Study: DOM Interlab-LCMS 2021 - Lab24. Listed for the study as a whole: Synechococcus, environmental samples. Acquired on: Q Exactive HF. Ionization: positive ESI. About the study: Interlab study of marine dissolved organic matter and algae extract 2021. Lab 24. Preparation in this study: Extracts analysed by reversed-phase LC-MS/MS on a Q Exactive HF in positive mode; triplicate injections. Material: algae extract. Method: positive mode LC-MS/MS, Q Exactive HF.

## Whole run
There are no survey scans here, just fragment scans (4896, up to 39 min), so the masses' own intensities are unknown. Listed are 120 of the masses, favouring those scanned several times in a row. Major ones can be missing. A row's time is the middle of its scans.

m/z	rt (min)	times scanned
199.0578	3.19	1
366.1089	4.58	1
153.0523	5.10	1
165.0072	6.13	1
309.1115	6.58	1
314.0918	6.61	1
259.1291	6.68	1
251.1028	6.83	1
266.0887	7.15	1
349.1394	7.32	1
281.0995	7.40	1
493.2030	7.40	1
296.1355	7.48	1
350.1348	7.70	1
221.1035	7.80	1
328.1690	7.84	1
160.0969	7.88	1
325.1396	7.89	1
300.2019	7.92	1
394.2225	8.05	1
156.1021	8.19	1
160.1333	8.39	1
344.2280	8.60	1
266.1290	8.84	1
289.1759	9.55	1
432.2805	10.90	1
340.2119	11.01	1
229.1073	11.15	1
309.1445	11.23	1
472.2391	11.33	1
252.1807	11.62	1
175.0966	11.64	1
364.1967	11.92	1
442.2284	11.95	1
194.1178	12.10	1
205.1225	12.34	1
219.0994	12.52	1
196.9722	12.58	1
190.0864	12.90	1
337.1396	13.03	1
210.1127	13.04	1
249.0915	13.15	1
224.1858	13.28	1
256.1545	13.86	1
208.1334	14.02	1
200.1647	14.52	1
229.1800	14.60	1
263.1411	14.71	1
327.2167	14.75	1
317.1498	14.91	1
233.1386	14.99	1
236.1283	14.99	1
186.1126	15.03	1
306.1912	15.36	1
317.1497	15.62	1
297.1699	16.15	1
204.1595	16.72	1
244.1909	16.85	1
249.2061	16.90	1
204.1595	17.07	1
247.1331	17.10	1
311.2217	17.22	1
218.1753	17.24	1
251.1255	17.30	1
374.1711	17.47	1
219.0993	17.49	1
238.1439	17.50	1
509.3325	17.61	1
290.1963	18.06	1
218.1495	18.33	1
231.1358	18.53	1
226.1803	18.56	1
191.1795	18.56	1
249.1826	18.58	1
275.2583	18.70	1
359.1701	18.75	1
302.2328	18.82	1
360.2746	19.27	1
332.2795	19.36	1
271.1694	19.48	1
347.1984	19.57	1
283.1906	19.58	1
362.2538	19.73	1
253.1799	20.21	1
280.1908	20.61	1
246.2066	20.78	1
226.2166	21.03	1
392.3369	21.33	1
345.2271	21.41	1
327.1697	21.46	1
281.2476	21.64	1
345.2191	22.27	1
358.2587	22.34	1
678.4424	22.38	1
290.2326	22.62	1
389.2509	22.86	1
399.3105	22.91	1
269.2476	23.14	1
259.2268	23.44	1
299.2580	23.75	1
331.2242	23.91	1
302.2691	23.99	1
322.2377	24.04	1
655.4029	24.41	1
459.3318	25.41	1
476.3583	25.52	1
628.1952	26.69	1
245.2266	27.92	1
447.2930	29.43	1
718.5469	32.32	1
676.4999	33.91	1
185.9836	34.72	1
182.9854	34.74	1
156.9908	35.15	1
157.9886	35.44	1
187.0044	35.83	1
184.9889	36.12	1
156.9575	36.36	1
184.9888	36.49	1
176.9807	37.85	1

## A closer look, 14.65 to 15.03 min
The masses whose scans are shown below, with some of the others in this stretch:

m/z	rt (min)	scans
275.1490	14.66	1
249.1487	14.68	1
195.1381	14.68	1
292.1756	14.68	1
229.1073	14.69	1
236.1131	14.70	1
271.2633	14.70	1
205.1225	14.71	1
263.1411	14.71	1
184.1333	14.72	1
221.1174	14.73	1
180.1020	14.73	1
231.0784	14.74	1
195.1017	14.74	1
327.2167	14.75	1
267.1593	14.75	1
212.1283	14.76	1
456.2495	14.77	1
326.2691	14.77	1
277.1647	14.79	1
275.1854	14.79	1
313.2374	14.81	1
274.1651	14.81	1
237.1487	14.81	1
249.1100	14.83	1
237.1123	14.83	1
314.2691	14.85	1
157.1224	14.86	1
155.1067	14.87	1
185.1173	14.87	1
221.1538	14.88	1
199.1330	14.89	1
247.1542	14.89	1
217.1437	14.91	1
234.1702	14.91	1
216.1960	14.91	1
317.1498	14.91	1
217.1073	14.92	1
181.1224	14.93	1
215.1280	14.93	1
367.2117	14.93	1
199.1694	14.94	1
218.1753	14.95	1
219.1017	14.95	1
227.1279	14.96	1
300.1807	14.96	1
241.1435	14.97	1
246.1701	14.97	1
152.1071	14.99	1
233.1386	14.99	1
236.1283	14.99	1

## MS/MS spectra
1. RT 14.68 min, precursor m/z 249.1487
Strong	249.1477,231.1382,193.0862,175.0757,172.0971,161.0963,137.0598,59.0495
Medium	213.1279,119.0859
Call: The ion is C15H21O3+.
Annotated peaks:
- m/z 249.1477 C15H21O3+ precursor
- m/z 231.1382 C15H19O2+
- m/z 213.1279 C15H17O+
- m/z 193.0862 C11H13O3+
- m/z 175.0757 C11H11O2+
- m/z 161.0963 C11H13O+
- m/z 137.0598 C8H9O2+
- m/z 119.0859 C9H11+
- m/z 59.0495 C3H7O+

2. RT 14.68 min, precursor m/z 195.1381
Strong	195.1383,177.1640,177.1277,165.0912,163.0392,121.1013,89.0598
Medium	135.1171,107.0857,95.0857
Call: The ion is C12H19O2+.
Annotated peaks:
- m/z 195.1383 C12H19O2+ precursor
- m/z 177.1277 C12H17O+
- m/z 165.0912 C10H13O2+
- m/z 135.1171 C10H15+
- m/z 107.0857 C8H11+
- m/z 95.0857 C7H11+

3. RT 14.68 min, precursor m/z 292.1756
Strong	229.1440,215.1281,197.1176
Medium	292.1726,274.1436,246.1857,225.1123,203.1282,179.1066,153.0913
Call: Likely formula C13H22O6 ([M+NH4]+, ion C13H26NO6+).
Annotated peaks:
- m/z 292.1726 C13H26NO6+ precursor
- m/z 229.1440 C12H21O4+
- m/z 225.1123 C12H17O4+
- m/z 215.1281 C11H19O4+
- m/z 203.1282 C10H19O4+
- m/z 197.1176 C11H17O3+
- m/z 179.1066 C11H15O2+
- m/z 153.0913 C9H13O2+

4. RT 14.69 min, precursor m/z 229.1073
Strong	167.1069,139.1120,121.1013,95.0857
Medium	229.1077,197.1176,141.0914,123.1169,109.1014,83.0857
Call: Likely formula C11H16O5 ([M+H]+, ion C11H17O5+).
Annotated peaks:
- m/z 229.1077 C11H17O5+ precursor
- m/z 167.1069 C10H15O2+
- m/z 141.0914 C8H13O2+
- m/z 139.1120 C9H15O+
- m/z 123.1169 C9H15+
- m/z 109.1014 C8H13+
- m/z 95.0857 C7H11+
- m/z 83.0857 C6H11+

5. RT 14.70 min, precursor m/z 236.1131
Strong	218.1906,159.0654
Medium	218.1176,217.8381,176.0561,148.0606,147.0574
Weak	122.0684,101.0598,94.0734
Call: The ion is C9H18NO6+. A better scan would help confirm this.

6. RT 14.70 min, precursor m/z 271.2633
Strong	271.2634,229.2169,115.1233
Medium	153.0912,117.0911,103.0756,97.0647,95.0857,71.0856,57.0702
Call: Likely formula C17H34O2 ([M+H]+, ion C17H35O2+).
Candidates for C17H34O2 [M+H]+, with the chance of each:
- FA 17:0, CCCCCCCCCCCCCCCCC(=O)O: 0.16
- Isopropyl myristate, CCCCCCCCCCCCCC(=O)OC(C)C: 0.11
- Propyl tetradecanoate, CCCCCCCCCCCCCC(=O)OCCC: 0.06
- 9,14-dimethylpentadecanoic acid, CC(C)CCCCC(C)CCCCCCCC(=O)O: 0.04
- not listed: 0.63
Annotated peaks:
- m/z 271.2634 C17H35O2+ precursor
- m/z 229.2169 C14H29O2+
- m/z 117.0911 C6H13O2+
- m/z 103.0756 C5H11O2+
- m/z 97.0647 C6H9O+
- m/z 95.0857 C7H11+
- m/z 71.0856 C5H11+
- m/z 57.0702 C4H9+

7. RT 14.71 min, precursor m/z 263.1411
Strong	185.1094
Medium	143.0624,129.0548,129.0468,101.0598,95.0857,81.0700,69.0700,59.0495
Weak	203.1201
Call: Fragments with one fitting formula: 129.0548 C6H9O3+, 101.0598 C5H9O2+, 95.0857 C7H11+, 81.0700 C6H9+, 69.0700 C5H9+, 59.0495 C3H7O+. Tentative formulas, best first: C12H24O4P+, score 0.23.

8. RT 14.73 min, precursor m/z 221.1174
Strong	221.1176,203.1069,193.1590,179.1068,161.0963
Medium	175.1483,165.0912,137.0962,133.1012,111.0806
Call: The ion is C13H17O3+.
Candidates for C13H16O3 [M+H]+, with the chance of each:
- CC(=O)C=CC12OC1(C)C=CC(=O)C2(C)C: 0.13
- not listed: 0.87
Annotated peaks:
- m/z 221.1176 C13H17O3+ precursor
- m/z 203.1069 C13H15O2+
- m/z 179.1068 C11H15O2+
- m/z 165.0912 C10H13O2+
- m/z 161.0963 C11H13O+
- m/z 137.0962 C9H13O+
- m/z 133.1012 C10H13+
- m/z 111.0806 C7H11O+

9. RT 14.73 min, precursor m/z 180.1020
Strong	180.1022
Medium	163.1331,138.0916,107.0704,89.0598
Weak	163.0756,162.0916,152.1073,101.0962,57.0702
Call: Likely formula C10H13NO2 ([M+H]+, ion C10H14NO2+).
Annotated peaks:
- m/z 180.1022 C10H14NO2+ precursor
- m/z 163.0756 C10H11O2+
- m/z 162.0916 C10H12NO+
- m/z 152.1073 C9H14NO+
- m/z 138.0916 C8H12NO+
- m/z 57.0702 C4H9+

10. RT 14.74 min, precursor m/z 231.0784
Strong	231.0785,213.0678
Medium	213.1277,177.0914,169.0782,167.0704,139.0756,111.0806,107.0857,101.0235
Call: Tentative composition C12H16KO2+. This ion alone may not settle the call.
Annotated peaks:
- m/z 231.0785 C12H16KO2+ precursor
- m/z 213.0678 C12H14KO+
- m/z 177.0914 C11H13O2+
- m/z 139.0756 C8H11O2+
- m/z 111.0806 C7H11O+
- m/z 107.0857 C8H11+

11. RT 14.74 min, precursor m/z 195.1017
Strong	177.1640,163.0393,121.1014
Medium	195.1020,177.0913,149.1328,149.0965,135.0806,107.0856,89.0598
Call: The ion is C11H15O3+.
Annotated peaks:
- m/z 195.1020 C11H15O3+ precursor
- m/z 177.0913 C11H13O2+
- m/z 149.0965 C10H13O+
- m/z 135.0806 C9H11O+
- m/z 107.0856 C8H11+

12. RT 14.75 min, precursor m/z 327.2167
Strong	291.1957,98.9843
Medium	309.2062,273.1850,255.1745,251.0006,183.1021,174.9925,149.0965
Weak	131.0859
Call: Tentative composition C18H31O5+. This spectrum alone may not be enough to confirm it.

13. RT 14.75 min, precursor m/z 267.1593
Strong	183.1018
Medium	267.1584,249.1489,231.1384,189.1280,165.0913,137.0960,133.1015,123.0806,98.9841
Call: The ion is C15H23O4+.
Annotated peaks:
- m/z 267.1584 C15H23O4+ precursor
- m/z 249.1489 C15H21O3+
- m/z 231.1384 C15H19O2+
- m/z 189.1280 C13H17O+
- m/z 183.1018 C10H15O3+
- m/z 165.0913 C10H13O2+
- m/z 137.0960 C9H13O+
- m/z 133.1015 C10H13+
- m/z 123.0806 C8H11O+

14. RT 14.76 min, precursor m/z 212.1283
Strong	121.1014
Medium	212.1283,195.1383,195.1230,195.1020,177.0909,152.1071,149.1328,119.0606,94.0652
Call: Neutral losses: NH3 to 195.1020, H2O + NH3 to 177.0909, C2H4O2 to 152.1071. Tentative formulas, best first: C11H18NO3+, score 0.90. The first would be C11H17NO3 as [M+H]+. Under C11H18NO3+: peaks explained: 195.1020 C11H15O3+, 177.0909 C11H13O2+, 152.1071 C9H14NO+, 94.0652 C6H8N+.

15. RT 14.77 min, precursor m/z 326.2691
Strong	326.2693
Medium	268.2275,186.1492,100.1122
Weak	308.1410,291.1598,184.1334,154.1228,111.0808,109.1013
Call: The ion is C19H36NO3+.
Annotated peaks:
- m/z 326.2693 C19H36NO3+ precursor
- m/z 268.2275 C16H30NO2+
- m/z 186.1492 C10H20NO2+
- m/z 184.1334 C10H18NO2+
- m/z 154.1228 C9H16NO+
- m/z 111.0808 C7H11O+
- m/z 109.1013 C8H13+
- m/z 100.1122 C6H14N+

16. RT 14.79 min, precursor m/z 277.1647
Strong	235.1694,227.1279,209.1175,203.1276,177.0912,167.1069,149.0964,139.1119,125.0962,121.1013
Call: Likely formula C13H24O6 ([M+H]+, ion C13H25O6+).
Annotated peaks:
- m/z 227.1279 C12H19O4+
- m/z 209.1175 C12H17O3+
- m/z 203.1276 C10H19O4+
- m/z 177.0912 C11H13O2+
- m/z 167.1069 C10H15O2+
- m/z 149.0964 C10H13O+
- m/z 139.1119 C9H15O+
- m/z 125.0962 C8H13O+

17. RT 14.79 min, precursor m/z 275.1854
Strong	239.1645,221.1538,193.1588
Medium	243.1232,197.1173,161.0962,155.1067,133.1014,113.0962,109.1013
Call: Likely formula C14H26O5 ([M+H]+, ion C14H27O5+).
Annotated peaks:
- m/z 239.1645 C14H23O3+
- m/z 221.1538 C14H21O2+
- m/z 197.1173 C11H17O3+
- m/z 193.1588 C13H21O+
- m/z 161.0962 C11H13O+
- m/z 155.1067 C9H15O2+
- m/z 133.1014 C10H13+
- m/z 113.0962 C7H13O+
- m/z 109.1013 C8H13+

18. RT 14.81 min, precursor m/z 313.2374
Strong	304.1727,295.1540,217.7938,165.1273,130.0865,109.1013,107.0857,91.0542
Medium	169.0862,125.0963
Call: Tentative composition C18H33O4+.

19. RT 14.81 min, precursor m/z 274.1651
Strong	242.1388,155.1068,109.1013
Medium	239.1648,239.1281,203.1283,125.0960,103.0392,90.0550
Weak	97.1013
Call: The ion is C13H24NO5+.
Annotated peaks:
- m/z 242.1388 C12H20NO4+
- m/z 239.1281 C13H19O4+
- m/z 203.1283 C10H19O4+
- m/z 155.1068 C9H15O2+
- m/z 125.0960 C8H13O+
- m/z 109.1013 C8H13+
- m/z 103.0392 C4H7O3+
- m/z 97.1013 C7H13+
- m/z 90.0550 C3H8NO2+

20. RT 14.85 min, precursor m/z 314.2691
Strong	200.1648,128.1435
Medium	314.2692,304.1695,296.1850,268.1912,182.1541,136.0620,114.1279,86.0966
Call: Likely formula C18H35NO3 ([M+H]+, ion C18H36NO3+).
Annotated peaks:
- m/z 314.2692 C18H36NO3+ precursor
- m/z 200.1648 C11H22NO2+
- m/z 182.1541 C11H20NO+
- m/z 128.1435 C8H18N+
- m/z 114.1279 C7H16N+
- m/z 86.0966 C5H12N+

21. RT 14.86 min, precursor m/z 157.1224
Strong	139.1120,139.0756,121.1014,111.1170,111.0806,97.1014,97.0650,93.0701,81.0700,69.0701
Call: Likely formula C9H16O2 ([M+H]+, ion C9H17O2+).
Candidates for C9H16O2 [M+H]+, with the chance of each:
- Delta-nonalactone, CCCCC1CCCC(=O)O1: 0.10
- Allyl hexanoate, C=CCOC(=O)CCCCC: 0.08
- Hept-trans-2-en-1-yl acetate, CCCCC=CCOC(C)=O: 0.06
- 8-ethyloxocan-2-one, CCC1CCCCCC(=O)O1: 0.06
- -Nonanolactone, CCCCCC1CCC(=O)O1: 0.05
- not listed: 0.65
Annotated peaks:
- m/z 139.1120 C9H15O+
- m/z 111.1170 C8H15+
- m/z 111.0806 C7H11O+
- m/z 97.1014 C7H13+
- m/z 97.0650 C6H9O+
- m/z 93.0701 C7H9+
- m/z 81.0700 C6H9+
- m/z 69.0701 C5H9+

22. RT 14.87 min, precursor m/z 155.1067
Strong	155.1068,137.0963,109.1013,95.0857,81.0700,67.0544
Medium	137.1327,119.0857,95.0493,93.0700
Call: The ion is C9H15O2+.
Annotated peaks:
- m/z 155.1068 C9H15O2+ precursor
- m/z 137.0963 C9H13O+
- m/z 119.0857 C9H11+
- m/z 109.1013 C8H13+
- m/z 95.0857 C7H11+
- m/z 95.0493 C6H7O+
- m/z 93.0700 C7H9+
- m/z 81.0700 C6H9+
- m/z 67.0544 C5H7+

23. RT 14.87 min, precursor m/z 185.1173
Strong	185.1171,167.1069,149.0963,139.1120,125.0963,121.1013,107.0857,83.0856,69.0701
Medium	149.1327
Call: The ion is C10H17O3+. Possibly formed in the source.
Annotated peaks:
- m/z 185.1171 C10H17O3+ precursor
- m/z 167.1069 C10H15O2+
- m/z 149.0963 C10H13O+
- m/z 139.1120 C9H15O+
- m/z 125.0963 C8H13O+
- m/z 107.0857 C8H11+
- m/z 83.0856 C6H11+
- m/z 69.0701 C5H9+

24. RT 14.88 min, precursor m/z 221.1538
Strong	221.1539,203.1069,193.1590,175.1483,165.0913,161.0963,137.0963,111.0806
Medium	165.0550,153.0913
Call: Likely formula C14H20O2 ([M+H]+, ion C14H21O2+).
Candidates for C14H20O2 [M+H]+, with the chance of each:
- 2,6-Di-tert-butyl-1,4-benzoquinone, CC(C)(C)C1=CC(=O)C=C(C(C)(C)C)C1=O: 0.16
- 3,5-Di-tert-butyl-o-benzoquinone, CC(C)(C)C1=CC(=O)C(=O)C(C(C)(C)C)=C1: 0.07
- CC(C)(C)C1=CC(=O)C(C(C)(C)C)=CC1=O: 0.05
- not listed: 0.72
Annotated peaks:
- m/z 221.1539 C14H21O2+ precursor
- m/z 193.1590 C13H21O+
- m/z 175.1483 C13H19+
- m/z 165.0913 C10H13O2+
- m/z 161.0963 C11H13O+
- m/z 153.0913 C9H13O2+
- m/z 137.0963 C9H13O+
- m/z 111.0806 C7H11O+

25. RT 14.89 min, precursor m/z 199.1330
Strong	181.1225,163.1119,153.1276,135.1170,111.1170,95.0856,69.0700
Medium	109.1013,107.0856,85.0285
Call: The ion is C11H19O3+.
Annotated peaks:
- m/z 181.1225 C11H17O2+
- m/z 163.1119 C11H15O+
- m/z 153.1276 C10H17O+
- m/z 135.1170 C10H15+
- m/z 111.1170 C8H15+
- m/z 109.1013 C8H13+
- m/z 107.0856 C8H11+
- m/z 95.0856 C7H11+
- m/z 85.0285 C4H5O2+
- m/z 69.0700 C5H9+

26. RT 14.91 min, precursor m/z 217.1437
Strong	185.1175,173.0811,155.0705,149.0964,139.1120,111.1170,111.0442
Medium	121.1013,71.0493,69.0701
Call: [M+H]+ of C11H20O4; a weak lead is 10-Methoxy-10-oxodecanoic acid, COC(=O)CCCCCCCCC(=O)O or something close to it.
Candidates for C11H20O4 [M+H]+, with the chance of each:
- 10-Methoxy-10-oxodecanoic acid, COC(=O)CCCCCCCCC(=O)O: 0.12
- Undecanedioic acid, O=C(O)CCCCCCCCCC(=O)O: 0.05
- not listed: 0.83
Annotated peaks:
- m/z 185.1175 C10H17O3+
- m/z 173.0811 C8H13O4+
- m/z 155.0705 C8H11O3+
- m/z 149.0964 C10H13O+
- m/z 139.1120 C9H15O+
- m/z 111.1170 C8H15+
- m/z 111.0442 C6H7O2+
- m/z 71.0493 C4H7O+
- m/z 69.0701 C5H9+

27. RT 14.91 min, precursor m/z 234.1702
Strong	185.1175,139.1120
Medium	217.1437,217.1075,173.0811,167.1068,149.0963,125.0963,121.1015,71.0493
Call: Likely 10-Methoxy-10-oxodecanoic acid, COC(=O)CCCCCCCCC(=O)O or a close isomer (C11H20O4, [M+NH4]+). Class: Fatty Acyls.
Candidates for C11H20O4 [M+NH4]+, with the chance of each:
- 10-Methoxy-10-oxodecanoic acid, COC(=O)CCCCCCCCC(=O)O: 0.40
- Undecanedioic acid, O=C(O)CCCCCCCCCC(=O)O: 0.04
- not listed: 0.56
Annotated peaks:
- m/z 217.1437 C11H21O4+
- m/z 185.1175 C10H17O3+
- m/z 167.1068 C10H15O2+
- m/z 149.0963 C10H13O+
- m/z 139.1120 C9H15O+
- m/z 125.0963 C8H13O+
- m/z 71.0493 C4H7O+

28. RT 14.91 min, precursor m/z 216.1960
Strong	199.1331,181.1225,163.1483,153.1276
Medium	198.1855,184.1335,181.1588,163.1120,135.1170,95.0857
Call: Likely formula C12H22O2 ([M+NH4]+, ion C12H26NO2+). Some main peaks are unassigned, so the spectrum may be mixed.

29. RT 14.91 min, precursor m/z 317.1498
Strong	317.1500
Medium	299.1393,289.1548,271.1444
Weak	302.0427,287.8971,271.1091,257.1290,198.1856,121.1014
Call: Likely formula C17H20N2O4 ([M+H]+, ion C17H21N2O4+).
Annotated peaks:
- m/z 317.1500 C17H21N2O4+ precursor
- m/z 299.1393 C17H19N2O3+
- m/z 289.1548 C16H21N2O3+
- m/z 271.1444 C16H19N2O2+
- m/z 257.1290 C15H17N2O2+

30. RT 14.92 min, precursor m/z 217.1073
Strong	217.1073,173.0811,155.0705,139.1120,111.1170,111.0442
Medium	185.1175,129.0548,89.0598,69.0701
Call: Tentative composition C10H17O5+.
Annotated peaks:
- m/z 217.1073 C10H17O5+ precursor
- m/z 173.0811 C8H13O4+
- m/z 155.0705 C8H11O3+
- m/z 139.1120 C9H15O+
- m/z 129.0548 C6H9O3+
- m/z 111.1170 C8H15+
- m/z 111.0442 C6H7O2+
- m/z 89.0598 C4H9O2+
- m/z 69.0701 C5H9+

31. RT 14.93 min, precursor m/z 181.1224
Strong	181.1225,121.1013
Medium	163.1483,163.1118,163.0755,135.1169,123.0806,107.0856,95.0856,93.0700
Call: The ion is C11H17O2+.
Annotated peaks:
- m/z 181.1225 C11H17O2+ precursor
- m/z 163.1118 C11H15O+
- m/z 135.1169 C10H15+
- m/z 123.0806 C8H11O+
- m/z 107.0856 C8H11+
- m/z 95.0856 C7H11+
- m/z 93.0700 C7H9+

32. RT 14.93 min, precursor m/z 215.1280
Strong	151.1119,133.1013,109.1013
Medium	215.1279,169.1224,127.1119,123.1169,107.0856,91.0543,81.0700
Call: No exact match. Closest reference: 3-hydroxy-4-decenoic acid, CCCCCC=CC(O)CC(=O)O ([M+H-H2O]+ 169.1223), shifted by +46.0055 (+CH2O2). That gives C11H19O4+. Treat the relationship as a lead only.
Annotated peaks:
- m/z 215.1279 C11H19O4+ precursor
- m/z 169.1224 C10H17O2+
- m/z 151.1119 C10H15O+
- m/z 133.1013 C10H13+
- m/z 123.1169 C9H15+
- m/z 109.1013 C8H13+
- m/z 107.0856 C8H11+
- m/z 91.0543 C7H7+
- m/z 81.0700 C6H9+

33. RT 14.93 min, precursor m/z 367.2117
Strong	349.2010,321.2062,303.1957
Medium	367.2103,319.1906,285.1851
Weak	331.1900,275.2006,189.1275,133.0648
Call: Likely formula C20H30O6 ([M+H]+, ion C20H31O6+).
Annotated peaks:
- m/z 367.2103 C20H31O6+ precursor
- m/z 349.2010 C20H29O5+
- m/z 331.1900 C20H27O4+
- m/z 321.2062 C19H29O4+
- m/z 319.1906 C19H27O4+
- m/z 303.1957 C19H27O3+
- m/z 285.1851 C19H25O2+
- m/z 275.2006 C18H27O2+
- m/z 189.1275 C13H17O+
- m/z 133.0648 C9H9O+

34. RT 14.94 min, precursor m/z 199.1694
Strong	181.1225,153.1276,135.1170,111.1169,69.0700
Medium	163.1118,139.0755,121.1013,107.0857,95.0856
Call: Likely formula C12H22O2 ([M+H]+, ion C12H23O2+).
Annotated peaks:
- m/z 153.1276 C10H17O+
- m/z 135.1170 C10H15+
- m/z 111.1169 C8H15+
- m/z 107.0857 C8H11+
- m/z 95.0856 C7H11+
- m/z 69.0700 C5H9+

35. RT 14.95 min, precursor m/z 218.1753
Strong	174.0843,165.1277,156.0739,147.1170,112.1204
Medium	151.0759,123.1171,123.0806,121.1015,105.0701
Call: Likely formula C11H20O3 ([M+NH4]+, ion C11H24NO3+).
Annotated peaks:
- m/z 165.1277 C11H17O+
- m/z 147.1170 C11H15+
- m/z 123.1171 C9H15+
- m/z 123.0806 C8H11O+
- m/z 105.0701 C8H9+

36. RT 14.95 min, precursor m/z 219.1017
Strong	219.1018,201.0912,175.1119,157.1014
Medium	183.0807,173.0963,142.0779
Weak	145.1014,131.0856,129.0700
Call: The ion is C13H15O3+.
Annotated peaks:
- m/z 219.1018 C13H15O3+ precursor
- m/z 201.0912 C13H13O2+
- m/z 183.0807 C13H11O+
- m/z 175.1119 C12H15O+
- m/z 173.0963 C12H13O+
- m/z 157.1014 C12H13+
- m/z 145.1014 C11H13+
- m/z 142.0779 C11H10+•
- m/z 131.0856 C10H11+

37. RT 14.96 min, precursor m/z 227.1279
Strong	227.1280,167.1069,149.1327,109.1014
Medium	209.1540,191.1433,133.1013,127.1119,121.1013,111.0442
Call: The ion is C12H19O4+.
Annotated peaks:
- m/z 227.1280 C12H19O4+ precursor
- m/z 167.1069 C10H15O2+
- m/z 149.1327 C11H17+
- m/z 133.1013 C10H13+
- m/z 127.1119 C8H15O+
- m/z 111.0442 C6H7O2+
- m/z 109.1014 C8H13+

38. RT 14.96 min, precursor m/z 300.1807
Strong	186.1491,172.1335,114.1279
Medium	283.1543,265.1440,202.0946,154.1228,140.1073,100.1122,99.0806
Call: The ion is C15H26NO5+.
Annotated peaks:
- m/z 283.1543 C15H23O5+
- m/z 265.1440 C15H21O4+
- m/z 186.1491 C10H20NO2+
- m/z 172.1335 C9H18NO2+
- m/z 154.1228 C9H16NO+
- m/z 99.0806 C6H11O+

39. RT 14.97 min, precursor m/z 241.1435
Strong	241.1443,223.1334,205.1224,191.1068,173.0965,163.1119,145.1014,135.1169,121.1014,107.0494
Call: Likely formula C13H20O4 ([M+H]+, ion C13H21O4+).
Candidates for C13H20O4 [M+H]+, with the chance of each:
- methyl 7-(3-hydroxy-5-oxocyclopenten-1-yl)heptanoate, COC(=O)CCCCCCC1=CC(O)CC1=O: 0.19
- methyl 7-(3-oxo-6-oxabicyclo[3.1.0]hexan-2-yl)heptanoate, COC(=O)CCCCCCC1C(=O)CC2OC21: 0.03
- not listed: 0.78
Annotated peaks:
- m/z 241.1443 C13H21O4+ precursor
- m/z 223.1334 C13H19O3+
- m/z 205.1224 C13H17O2+
- m/z 191.1068 C12H15O2+
- m/z 173.0965 C12H13O+
- m/z 163.1119 C11H15O+
- m/z 145.1014 C11H13+
- m/z 135.1169 C10H15+
- m/z 107.0494 C7H7O+

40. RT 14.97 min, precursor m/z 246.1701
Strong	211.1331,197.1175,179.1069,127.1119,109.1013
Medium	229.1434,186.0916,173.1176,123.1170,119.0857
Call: The ion is C12H24NO4+. Class: Keto acids and derivatives.
Annotated peaks:
- m/z 229.1434 C12H21O4+
- m/z 211.1331 C12H19O3+
- m/z 197.1175 C11H17O3+
- m/z 179.1069 C11H15O2+
- m/z 173.1176 C9H17O3+
- m/z 127.1119 C8H15O+
- m/z 123.1170 C9H15+
- m/z 119.0857 C9H11+
- m/z 109.1013 C8H13+

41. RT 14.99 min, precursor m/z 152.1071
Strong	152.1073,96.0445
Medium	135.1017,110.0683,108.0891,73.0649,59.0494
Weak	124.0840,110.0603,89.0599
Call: Likely formula C9H13NO ([M+H]+, ion C9H14NO+).
Annotated peaks:
- m/z 152.1073 C9H14NO+ precursor
- m/z 110.0603 C6H8NO+
- m/z 96.0445 C5H6NO+
- m/z 73.0649 C4H9O+
- m/z 59.0494 C3H7O+

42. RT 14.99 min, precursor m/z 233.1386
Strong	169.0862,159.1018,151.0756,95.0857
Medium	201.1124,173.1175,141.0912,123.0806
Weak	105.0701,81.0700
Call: Likely formula C11H20O5 ([M+H]+, ion C11H21O5+).
Candidates for C11H20O5 [M+H]+, with the chance of each:
- dimethyl (2R)-2-hydroxynonanedioate, COC(=O)CCCCCCC(O)C(=O)OC: 0.14
- not listed: 0.86
Annotated peaks:
- m/z 201.1124 C10H17O4+
- m/z 173.1175 C9H17O3+
- m/z 169.0862 C9H13O3+
- m/z 159.1018 C8H15O3+
- m/z 151.0756 C9H11O2+
- m/z 141.0912 C8H13O2+
- m/z 123.0806 C8H11O+
- m/z 95.0857 C7H11+

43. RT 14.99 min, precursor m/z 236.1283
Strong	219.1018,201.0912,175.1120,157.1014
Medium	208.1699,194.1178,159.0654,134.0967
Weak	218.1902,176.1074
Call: The ion is C13H18NO3+.
Annotated peaks:
- m/z 219.1018 C13H15O3+
- m/z 201.0912 C13H13O2+
- m/z 194.1178 C11H16NO2+
- m/z 176.1074 C11H14NO+
- m/z 175.1120 C12H15O+
- m/z 157.1014 C12H13+

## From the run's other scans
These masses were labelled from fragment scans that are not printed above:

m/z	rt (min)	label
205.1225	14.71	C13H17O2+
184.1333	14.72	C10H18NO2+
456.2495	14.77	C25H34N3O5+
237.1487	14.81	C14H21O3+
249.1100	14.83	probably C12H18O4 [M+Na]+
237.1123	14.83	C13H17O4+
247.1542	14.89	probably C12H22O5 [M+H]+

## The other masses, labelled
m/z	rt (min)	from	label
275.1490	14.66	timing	probably [M+H]+ of the molecule that gives 292.1756 (C13H22O6)
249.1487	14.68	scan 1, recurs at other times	C15H21O3+ (perhaps background, or a peak's tail)
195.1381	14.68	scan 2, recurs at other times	C12H19O2+ (perhaps background, or a peak's tail)
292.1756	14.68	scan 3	probably C13H22O6 [M+NH4]+
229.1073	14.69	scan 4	probably C11H16O5 [M+H]+
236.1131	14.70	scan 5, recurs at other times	probably C9H18NO6+ (perhaps background, or a peak's tail)
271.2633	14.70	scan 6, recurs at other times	probably C17H34O2 [M+H]+ (perhaps background, or a peak's tail)
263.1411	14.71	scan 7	unknown
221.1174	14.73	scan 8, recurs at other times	C13H17O3+ (perhaps background, or a peak's tail)
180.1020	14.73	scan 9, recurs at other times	probably C10H13NO2 [M+H]+ (perhaps background, or a peak's tail)
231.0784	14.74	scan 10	tentatively C12H16KO2+
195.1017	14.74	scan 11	C11H15O3+
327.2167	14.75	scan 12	tentatively C18H31O5+
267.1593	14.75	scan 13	C15H23O4+
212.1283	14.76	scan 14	unknown
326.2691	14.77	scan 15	C19H36NO3+
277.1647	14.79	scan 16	probably C13H24O6 [M+H]+
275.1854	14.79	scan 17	probably C14H26O5 [M+H]+
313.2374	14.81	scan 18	tentatively C18H33O4+
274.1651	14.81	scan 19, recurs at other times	C13H24NO5+ (perhaps background, or a peak's tail)
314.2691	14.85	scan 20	probably C18H35NO3 [M+H]+
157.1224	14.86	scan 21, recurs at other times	probably C9H16O2 [M+H]+ (perhaps background, or a peak's tail)
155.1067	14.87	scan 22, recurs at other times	C9H15O2+ (perhaps background, or a peak's tail)
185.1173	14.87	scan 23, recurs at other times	C10H17O3+ (perhaps background, or a peak's tail)
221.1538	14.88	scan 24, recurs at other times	probably C14H20O2 [M+H]+ (perhaps background, or a peak's tail)
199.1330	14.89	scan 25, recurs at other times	C11H19O3+ (perhaps background, or a peak's tail)
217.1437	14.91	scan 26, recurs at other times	tentatively 10-Methoxy-10-oxodecanoic acid or an isomer, C11H20O4 [M+H]+, usually a lab contaminant (perhaps background, or a peak's tail)
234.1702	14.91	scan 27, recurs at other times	likely 10-Methoxy-10-oxodecanoic acid or an isomer, C11H20O4 [M+NH4]+, usually a lab contaminant (perhaps background, or a peak's tail)
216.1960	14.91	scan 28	probably C12H22O2 [M+NH4]+ (the spectrum may be mixed)
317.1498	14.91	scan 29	probably C17H20N2O4 [M+H]+
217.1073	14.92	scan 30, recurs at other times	tentatively C10H17O5+ (perhaps background, or a peak's tail)
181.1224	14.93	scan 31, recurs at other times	C11H17O2+ (perhaps background, or a peak's tail)
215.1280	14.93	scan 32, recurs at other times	C11H19O4+ (perhaps background, or a peak's tail)
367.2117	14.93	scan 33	probably C20H30O6 [M+H]+
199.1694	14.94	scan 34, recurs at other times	probably C12H22O2 [M+H]+ (perhaps background, or a peak's tail)
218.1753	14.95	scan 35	probably C11H20O3 [M+NH4]+
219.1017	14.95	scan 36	C13H15O3+
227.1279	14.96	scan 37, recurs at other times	C12H19O4+ (perhaps background, or a peak's tail)
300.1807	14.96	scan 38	C15H26NO5+
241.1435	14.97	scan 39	probably C13H20O4 [M+H]+
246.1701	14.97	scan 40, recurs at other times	C12H24NO4+ (perhaps background, or a peak's tail)
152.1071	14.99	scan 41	probably C9H13NO [M+H]+
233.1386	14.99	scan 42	probably C11H20O5 [M+H]+
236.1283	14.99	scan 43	C13H18NO3+

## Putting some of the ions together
- At 14.68 min, 2 masses probably come from one molecule, C13H22O6: 292.1756 [M+NH4]+ and 275.1490 [M+H]+.